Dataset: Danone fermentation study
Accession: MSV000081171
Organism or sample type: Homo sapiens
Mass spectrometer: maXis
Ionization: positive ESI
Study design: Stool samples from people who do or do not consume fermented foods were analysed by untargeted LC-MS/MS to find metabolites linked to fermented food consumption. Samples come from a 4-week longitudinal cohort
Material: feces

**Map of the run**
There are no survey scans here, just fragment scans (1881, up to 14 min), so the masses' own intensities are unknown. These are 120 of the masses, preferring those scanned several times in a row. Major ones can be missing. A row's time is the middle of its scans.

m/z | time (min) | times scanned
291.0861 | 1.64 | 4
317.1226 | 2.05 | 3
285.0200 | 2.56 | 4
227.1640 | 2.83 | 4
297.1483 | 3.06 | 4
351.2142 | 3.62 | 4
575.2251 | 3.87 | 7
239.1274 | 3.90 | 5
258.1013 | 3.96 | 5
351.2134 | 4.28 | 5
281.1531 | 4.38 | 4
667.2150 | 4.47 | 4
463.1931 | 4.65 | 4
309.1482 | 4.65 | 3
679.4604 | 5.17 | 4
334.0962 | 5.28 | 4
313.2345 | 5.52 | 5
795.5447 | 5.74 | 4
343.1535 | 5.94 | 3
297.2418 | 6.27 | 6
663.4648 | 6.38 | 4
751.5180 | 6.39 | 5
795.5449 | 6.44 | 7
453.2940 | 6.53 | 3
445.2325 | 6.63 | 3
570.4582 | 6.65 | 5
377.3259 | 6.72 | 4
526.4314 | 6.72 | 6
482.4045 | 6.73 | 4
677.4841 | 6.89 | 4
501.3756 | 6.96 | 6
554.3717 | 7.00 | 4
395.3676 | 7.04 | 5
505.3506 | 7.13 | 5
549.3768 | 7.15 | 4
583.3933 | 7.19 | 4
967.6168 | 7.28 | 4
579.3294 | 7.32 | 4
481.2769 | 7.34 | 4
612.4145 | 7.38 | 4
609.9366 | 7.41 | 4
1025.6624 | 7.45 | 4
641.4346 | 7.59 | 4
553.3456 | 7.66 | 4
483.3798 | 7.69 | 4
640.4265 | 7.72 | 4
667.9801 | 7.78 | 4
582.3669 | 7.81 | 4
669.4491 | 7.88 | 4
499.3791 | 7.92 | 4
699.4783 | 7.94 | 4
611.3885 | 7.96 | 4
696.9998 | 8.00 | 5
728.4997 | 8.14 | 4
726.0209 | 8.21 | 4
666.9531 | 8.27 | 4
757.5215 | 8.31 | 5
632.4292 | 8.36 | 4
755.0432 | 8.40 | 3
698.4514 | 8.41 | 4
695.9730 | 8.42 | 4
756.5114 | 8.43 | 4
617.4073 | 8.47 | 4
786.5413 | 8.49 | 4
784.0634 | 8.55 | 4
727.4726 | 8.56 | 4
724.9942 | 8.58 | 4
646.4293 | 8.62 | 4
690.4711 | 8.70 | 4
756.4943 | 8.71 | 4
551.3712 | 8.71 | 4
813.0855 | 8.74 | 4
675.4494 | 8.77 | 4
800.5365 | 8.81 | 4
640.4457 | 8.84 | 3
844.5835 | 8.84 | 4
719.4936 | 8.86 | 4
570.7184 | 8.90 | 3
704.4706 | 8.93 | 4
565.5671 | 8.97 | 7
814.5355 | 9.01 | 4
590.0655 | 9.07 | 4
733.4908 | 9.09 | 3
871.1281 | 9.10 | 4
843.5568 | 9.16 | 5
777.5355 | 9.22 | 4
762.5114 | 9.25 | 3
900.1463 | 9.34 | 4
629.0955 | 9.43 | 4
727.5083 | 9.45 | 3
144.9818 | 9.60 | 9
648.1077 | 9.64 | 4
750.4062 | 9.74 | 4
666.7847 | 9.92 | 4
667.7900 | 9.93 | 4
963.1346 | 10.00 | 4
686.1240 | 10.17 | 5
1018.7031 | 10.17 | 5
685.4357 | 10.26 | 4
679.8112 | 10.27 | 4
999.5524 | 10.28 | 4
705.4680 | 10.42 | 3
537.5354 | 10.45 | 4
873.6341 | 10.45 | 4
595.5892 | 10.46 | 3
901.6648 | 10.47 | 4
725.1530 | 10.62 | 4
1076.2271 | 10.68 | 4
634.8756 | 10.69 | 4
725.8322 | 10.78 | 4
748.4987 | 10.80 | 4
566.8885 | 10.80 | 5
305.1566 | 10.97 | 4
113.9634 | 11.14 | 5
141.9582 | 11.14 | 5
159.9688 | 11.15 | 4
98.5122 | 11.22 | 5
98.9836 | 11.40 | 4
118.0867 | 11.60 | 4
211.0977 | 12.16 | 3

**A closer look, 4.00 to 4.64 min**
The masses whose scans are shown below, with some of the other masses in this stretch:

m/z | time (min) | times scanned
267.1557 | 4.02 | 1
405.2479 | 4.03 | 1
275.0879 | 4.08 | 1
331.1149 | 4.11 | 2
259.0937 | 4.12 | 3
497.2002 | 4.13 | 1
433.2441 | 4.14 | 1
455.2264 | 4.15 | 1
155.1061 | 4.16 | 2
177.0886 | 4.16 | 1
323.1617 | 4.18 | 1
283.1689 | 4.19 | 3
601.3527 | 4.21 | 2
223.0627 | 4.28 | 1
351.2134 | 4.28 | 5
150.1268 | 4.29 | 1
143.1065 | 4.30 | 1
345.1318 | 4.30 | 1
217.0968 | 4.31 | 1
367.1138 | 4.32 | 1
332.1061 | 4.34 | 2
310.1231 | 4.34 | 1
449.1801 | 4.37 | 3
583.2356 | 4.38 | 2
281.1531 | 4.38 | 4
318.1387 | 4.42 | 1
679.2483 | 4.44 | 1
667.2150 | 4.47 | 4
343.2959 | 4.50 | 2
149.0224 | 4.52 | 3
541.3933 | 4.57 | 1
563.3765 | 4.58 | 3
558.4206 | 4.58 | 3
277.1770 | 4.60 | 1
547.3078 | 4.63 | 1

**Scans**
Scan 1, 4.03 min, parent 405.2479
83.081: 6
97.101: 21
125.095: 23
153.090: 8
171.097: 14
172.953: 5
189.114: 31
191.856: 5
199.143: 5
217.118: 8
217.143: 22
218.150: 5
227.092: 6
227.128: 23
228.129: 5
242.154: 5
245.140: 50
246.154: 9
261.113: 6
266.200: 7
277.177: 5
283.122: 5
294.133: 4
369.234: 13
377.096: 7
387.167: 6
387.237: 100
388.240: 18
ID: Tentative composition C20H37O8+.
Assigned peaks:
  387.237 C20H35O7+ loss of H2O
  227.128 C12H19O4+ loss of C8H18O4
  217.143 C11H21O4+ loss of C9H16O4
  153.090 C9H13O2+
  97.101 C7H13+

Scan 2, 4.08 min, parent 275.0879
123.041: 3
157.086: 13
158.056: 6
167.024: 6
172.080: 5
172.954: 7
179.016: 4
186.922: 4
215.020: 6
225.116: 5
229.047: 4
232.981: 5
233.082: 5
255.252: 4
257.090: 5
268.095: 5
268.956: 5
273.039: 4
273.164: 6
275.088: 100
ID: Tentative composition C13H16NaO5+. This ion alone may not settle the call.

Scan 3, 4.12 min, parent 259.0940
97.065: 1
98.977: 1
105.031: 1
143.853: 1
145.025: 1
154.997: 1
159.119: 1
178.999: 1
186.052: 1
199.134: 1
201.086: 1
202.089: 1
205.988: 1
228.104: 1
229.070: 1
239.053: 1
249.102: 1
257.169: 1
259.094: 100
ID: Tentative composition C13H16NaO4+. This scan alone may not settle the call.

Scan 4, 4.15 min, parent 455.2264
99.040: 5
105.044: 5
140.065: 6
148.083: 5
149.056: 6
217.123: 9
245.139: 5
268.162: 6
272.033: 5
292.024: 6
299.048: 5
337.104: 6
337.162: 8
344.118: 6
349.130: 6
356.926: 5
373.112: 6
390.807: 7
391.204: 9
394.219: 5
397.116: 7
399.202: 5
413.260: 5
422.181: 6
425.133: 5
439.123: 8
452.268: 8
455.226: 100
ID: Tentative composition C21H36NaO9+. This scan alone may not settle the call.

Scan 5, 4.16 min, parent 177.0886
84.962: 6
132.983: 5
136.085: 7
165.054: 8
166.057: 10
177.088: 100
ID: Tentative composition C9H14NaO2+.

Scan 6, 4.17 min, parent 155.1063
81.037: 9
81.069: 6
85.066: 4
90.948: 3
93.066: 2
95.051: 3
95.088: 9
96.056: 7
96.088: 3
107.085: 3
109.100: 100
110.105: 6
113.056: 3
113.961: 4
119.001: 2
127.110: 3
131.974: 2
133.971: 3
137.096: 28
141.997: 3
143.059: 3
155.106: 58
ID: C9H15O2+; most likely C9H14O2 as [M+H]+. No structure assigned. This scan alone may not settle the call. (p = 0.91).
Chance of each structure for C9H14O2 [M+H]+:
  4-methyl-2-propan-2-yl-2,3-dihydropyran-6-one, CC1=CC(=O)OC(C(C)C)C1, p=0.34
  2-nonen-4-olide, CCCCCC1C=CC(=O)O1, p=0.14
  2-butan-2-yl-2,3-dihydropyran-6-one, CCC(C)C1CC=CC(=O)O1, p=0.03
  2-butyl-3-methyl-2H-furan-5-one, CCCCC1OC(=O)C=C1C, p=0.03
  2-(3-methylcyclohexen-1-yl)acetic acid, CC1C=C(CC(=O)O)CCC1, p=0.03
  other, p=0.43
Assigned peaks:
  155.106 precursor
  137.096 C9H13O+ loss of H2O
  109.100 C8H13+ loss of CH2O2

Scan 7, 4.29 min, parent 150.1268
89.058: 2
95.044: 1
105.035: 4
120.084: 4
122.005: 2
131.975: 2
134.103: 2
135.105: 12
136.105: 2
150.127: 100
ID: Composition C10H16N+; not identified further. This scan alone may not settle the call.

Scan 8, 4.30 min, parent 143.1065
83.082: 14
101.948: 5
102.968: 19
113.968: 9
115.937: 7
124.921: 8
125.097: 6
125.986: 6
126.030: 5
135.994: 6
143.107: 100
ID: C8H15O2+; most likely C8H14O2 as [M+H]+. No structure assigned.

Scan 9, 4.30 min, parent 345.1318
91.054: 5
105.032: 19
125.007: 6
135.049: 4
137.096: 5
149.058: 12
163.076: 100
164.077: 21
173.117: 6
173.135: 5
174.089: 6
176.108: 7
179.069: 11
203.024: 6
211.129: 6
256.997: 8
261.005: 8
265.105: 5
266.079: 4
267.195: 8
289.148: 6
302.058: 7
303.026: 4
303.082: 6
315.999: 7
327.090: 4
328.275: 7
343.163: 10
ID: C19H21O6+; most likely C19H20O6 as [M+H]+. No structure assigned. This scan alone may not settle the call. (p = 0.76).
Assigned peaks:
  163.076 C10H11O2+ loss of C9H10O4
  137.096 C9H13O+
  105.032 C7H5O+
  91.054 C7H7+

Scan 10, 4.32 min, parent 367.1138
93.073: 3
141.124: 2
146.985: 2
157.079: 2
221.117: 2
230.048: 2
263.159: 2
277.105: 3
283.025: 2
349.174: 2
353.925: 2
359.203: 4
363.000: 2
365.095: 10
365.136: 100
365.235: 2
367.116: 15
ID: Appears at about the same time as scan 9, and the two masses fit one molecule, C19H20O6, as [M+H]+ there and [M+Na]+ here. The ion is then C19H20NaO6+.

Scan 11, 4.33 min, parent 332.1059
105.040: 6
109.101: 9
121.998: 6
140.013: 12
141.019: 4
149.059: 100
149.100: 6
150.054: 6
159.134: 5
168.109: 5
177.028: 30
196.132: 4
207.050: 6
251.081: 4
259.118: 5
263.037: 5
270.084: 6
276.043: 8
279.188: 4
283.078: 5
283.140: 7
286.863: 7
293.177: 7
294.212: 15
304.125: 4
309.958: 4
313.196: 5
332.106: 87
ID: Tentative composition C16H18N3O3S+. (p = 0.58).
Assigned peaks:
  332.106 precursor
  276.043 C12H10N3O3S+ loss of C4H8
  251.081 C15H11N2O2+
  177.028 C8H5N2O3+ loss of C8H13NS
  149.059 C9H9O2+ loss of C7H9N3OS
  121.998 C4N3O2+
  109.101 C8H13+

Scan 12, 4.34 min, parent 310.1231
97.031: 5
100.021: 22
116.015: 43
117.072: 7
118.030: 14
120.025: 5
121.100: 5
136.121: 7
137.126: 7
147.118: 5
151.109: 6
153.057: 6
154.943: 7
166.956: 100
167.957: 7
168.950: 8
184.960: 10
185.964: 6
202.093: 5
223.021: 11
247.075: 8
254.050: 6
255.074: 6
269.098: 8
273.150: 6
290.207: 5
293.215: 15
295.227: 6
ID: C12H25NO4PS+; most likely C12H24NO4PS as [M+H]+. No structure assigned. This scan alone may not settle the call. (p = 0.77).
Assigned peaks:
  166.956 C3H4O4PS+ loss of C9H21N
  121.100 C9H13+
  117.072 C6H13S+ loss of C6H12NO4P
  100.021 C4H6NS+

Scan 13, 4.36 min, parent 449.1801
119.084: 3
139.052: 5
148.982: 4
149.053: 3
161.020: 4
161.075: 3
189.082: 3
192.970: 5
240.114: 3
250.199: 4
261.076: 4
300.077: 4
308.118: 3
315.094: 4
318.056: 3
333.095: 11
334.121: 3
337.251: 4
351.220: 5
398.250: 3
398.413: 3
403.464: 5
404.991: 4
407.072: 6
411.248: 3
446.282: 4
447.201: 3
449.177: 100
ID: Tentative composition C21H30NaO9+. This scan alone may not settle the call.

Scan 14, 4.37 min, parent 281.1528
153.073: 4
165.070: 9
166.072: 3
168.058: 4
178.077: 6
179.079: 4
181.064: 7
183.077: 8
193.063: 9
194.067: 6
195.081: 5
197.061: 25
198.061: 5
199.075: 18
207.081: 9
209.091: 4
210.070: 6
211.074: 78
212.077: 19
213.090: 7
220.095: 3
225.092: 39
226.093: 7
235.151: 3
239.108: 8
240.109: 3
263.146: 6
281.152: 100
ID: C19H21O2+; most likely C19H20O2 as [M+H]+. No structure assigned. (p = 0.76).
Assigned peaks:
  281.152 precursor
  225.092 C15H13O2+ loss of C4H8
  213.090 C14H13O2+ loss of C5H8
  211.074 C14H11O2+ loss of C5H10
  207.081 C15H11O+ loss of C4H10O
  199.075 C13H11O2+ loss of C6H10
  195.081 C14H11O+ loss of C5H10O
  193.063 C14H9O+ loss of C5H12O
  181.064 C13H9O+ loss of C6H12O
  165.070 C13H9+ loss of C6H12O2

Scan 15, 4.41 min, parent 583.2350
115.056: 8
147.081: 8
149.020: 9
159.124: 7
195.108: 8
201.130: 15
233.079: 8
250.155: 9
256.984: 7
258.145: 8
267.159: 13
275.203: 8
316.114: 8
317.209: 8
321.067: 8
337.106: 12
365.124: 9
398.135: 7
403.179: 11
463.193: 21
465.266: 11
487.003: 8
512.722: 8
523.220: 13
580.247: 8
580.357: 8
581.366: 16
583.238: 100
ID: Tentative composition C26H40NaO13+. This scan alone may not settle the call.

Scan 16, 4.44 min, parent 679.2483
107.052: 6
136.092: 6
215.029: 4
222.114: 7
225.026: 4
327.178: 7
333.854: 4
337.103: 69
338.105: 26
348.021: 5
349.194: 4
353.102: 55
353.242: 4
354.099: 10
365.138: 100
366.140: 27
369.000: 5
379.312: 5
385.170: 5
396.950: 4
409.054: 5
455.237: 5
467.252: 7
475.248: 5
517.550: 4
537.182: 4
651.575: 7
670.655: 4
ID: Tentative composition C35H35N8O5S+. This scan alone may not settle the call. (p = 0.58).
Chance of each structure for C35H34N8O5S [M+H]+:
  [C-]#[N+]C(=Cc1cc2c(s1)-c1ccc(N(C)CCOC(=O)NCc3ccc(COc4nc(N)nc5nc[nH]c45)cc3)cc1C2(C)C)C(=O)OC, p=0.16
  COC(=O)C(C#N)=Cc1cc2c(s1)-c1ccc(N(C)CCOC(=O)NCc3ccc(COc4nc(N)nc5nc[nH]c45)cc3)cc1C2(C)C, p=0.09
  other, p=0.75
Assigned peaks:
  225.026 C7H5N4O5+
  107.052 C4H11OS+

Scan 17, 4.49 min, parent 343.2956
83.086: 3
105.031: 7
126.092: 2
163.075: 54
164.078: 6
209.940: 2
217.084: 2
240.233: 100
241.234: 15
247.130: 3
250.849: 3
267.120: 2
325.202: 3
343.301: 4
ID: Tentative composition C19H39N2O3+. This scan alone may not settle the call. (p = 0.87).
Assigned peaks:
  240.233 C15H30NO+ loss of C4H9NO2
  163.075 C10H11O2+

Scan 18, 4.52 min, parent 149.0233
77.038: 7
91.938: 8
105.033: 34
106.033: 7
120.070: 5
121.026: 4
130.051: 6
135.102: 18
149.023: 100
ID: Composition C8H5O3+; not identified further. This scan alone may not settle the call.

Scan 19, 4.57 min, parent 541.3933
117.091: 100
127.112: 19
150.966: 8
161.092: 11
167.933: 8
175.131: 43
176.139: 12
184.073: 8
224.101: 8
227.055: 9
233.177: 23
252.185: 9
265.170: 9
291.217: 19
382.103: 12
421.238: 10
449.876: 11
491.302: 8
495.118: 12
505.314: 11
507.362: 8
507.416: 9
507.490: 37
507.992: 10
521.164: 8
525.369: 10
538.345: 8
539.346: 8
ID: Likely PPG (9), CC(O)COC(C)COC(C)COC(C)COC(C)COC(C)COC(C)COC(C)COC(C)CO (C27H56O10, [M+H]+). Some main peaks are unassigned, so the spectrum may be mixed.

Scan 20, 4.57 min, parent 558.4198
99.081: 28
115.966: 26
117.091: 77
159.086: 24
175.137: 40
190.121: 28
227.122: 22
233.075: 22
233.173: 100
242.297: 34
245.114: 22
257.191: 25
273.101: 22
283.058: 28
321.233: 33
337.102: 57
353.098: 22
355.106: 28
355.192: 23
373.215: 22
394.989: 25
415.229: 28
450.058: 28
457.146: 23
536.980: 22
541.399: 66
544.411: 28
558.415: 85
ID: Elutes with scan 19, and together they fit one molecule, C27H56O10, as [M+H]+ there and [M+NH4]+ here. Without that clue: Small ions: 117.091 C6H13O2+, 99.081 C6H11O+.

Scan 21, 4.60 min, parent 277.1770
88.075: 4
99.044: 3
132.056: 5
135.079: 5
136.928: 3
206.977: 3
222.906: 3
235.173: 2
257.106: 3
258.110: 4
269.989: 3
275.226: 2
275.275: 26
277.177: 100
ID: Tentative composition C15H26NaO3+. This scan alone may not settle the call.

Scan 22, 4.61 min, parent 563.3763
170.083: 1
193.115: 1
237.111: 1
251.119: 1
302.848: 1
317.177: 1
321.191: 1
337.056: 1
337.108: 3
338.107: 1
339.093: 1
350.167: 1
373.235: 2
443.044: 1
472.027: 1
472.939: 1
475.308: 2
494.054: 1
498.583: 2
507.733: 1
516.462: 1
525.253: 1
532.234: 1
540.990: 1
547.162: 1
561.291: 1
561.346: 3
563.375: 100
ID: Comes out with scan 19, and the two masses fit one molecule, C27H56O10, as [M+H]+ there and [M+Na]+ here. That would make the ion C27H56NaO10+.

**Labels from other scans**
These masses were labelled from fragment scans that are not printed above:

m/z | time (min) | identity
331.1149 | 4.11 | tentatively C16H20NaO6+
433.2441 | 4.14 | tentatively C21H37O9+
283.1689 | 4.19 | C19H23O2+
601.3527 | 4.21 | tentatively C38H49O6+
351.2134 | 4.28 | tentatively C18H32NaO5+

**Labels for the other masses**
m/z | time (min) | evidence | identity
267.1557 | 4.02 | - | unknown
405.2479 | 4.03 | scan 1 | tentatively C20H37O8+
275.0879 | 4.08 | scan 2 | tentatively C13H16NaO5+
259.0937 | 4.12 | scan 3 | tentatively C13H16NaO4+
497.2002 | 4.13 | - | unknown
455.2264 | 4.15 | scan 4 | tentatively C21H36NaO9+
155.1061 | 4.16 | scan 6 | probably C9H14O2 [M+H]+
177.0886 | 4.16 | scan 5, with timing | probably [M+Na]+ of the molecule that gives 155.1061 (C9H14O2)
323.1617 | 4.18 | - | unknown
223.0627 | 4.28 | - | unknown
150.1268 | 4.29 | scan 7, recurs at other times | probably C10H16N+ (perhaps background, or a peak's tail)
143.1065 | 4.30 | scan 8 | probably C8H14O2 [M+H]+
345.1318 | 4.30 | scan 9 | probably C19H20O6 [M+H]+
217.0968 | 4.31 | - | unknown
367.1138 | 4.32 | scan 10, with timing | probably [M+Na]+ of the molecule that gives 345.1318 (C19H20O6)
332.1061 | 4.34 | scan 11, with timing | tentatively C16H18N3O3S+, though it may just be [M+Na]+ of the molecule that gives 310.1231 (C12H24NO4PS)
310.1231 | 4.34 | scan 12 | probably C12H24NO4PS [M+H]+
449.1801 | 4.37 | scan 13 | tentatively C21H30NaO9+
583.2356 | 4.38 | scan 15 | tentatively C26H40NaO13+
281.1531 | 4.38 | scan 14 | probably C19H20O2 [M+H]+
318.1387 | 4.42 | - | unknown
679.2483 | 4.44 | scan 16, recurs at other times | tentatively C35H35N8O5S+ (perhaps background, or a peak's tail)
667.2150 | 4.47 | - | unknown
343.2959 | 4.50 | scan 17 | tentatively C19H39N2O3+
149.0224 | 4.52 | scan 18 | probably C8H5O3+
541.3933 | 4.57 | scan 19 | likely PPG (9), C27H56O10 [M+H]+ (the spectrum may be mixed), usually a lab contaminant
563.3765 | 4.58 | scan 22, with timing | probably [M+Na]+ of the molecule that gives 541.3933 (likely PPG (9)), usually a lab contaminant
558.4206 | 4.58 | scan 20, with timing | probably [M+NH4]+ of the molecule that gives 541.3933 (likely PPG (9)), usually a lab contaminant
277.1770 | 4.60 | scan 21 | tentatively C15H26NaO3+
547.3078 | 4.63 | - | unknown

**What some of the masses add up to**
- At 4.16 min, 2 masses probably come from one molecule, C9H14O2: 155.1061 [M+H]+ and 177.0886 [M+Na]+.
- At 4.30 min, 2 masses probably come from one molecule, C19H20O6: 345.1318 [M+H]+ and 367.1138 [M+Na]+.
- At 4.57 min, 3 masses probably come from one molecule, likely PPG (9) (C27H56O10), usually a lab contaminant: 541.3933 [M+H]+, 563.3765 [M+Na]+ and 558.4206 [M+NH4]+.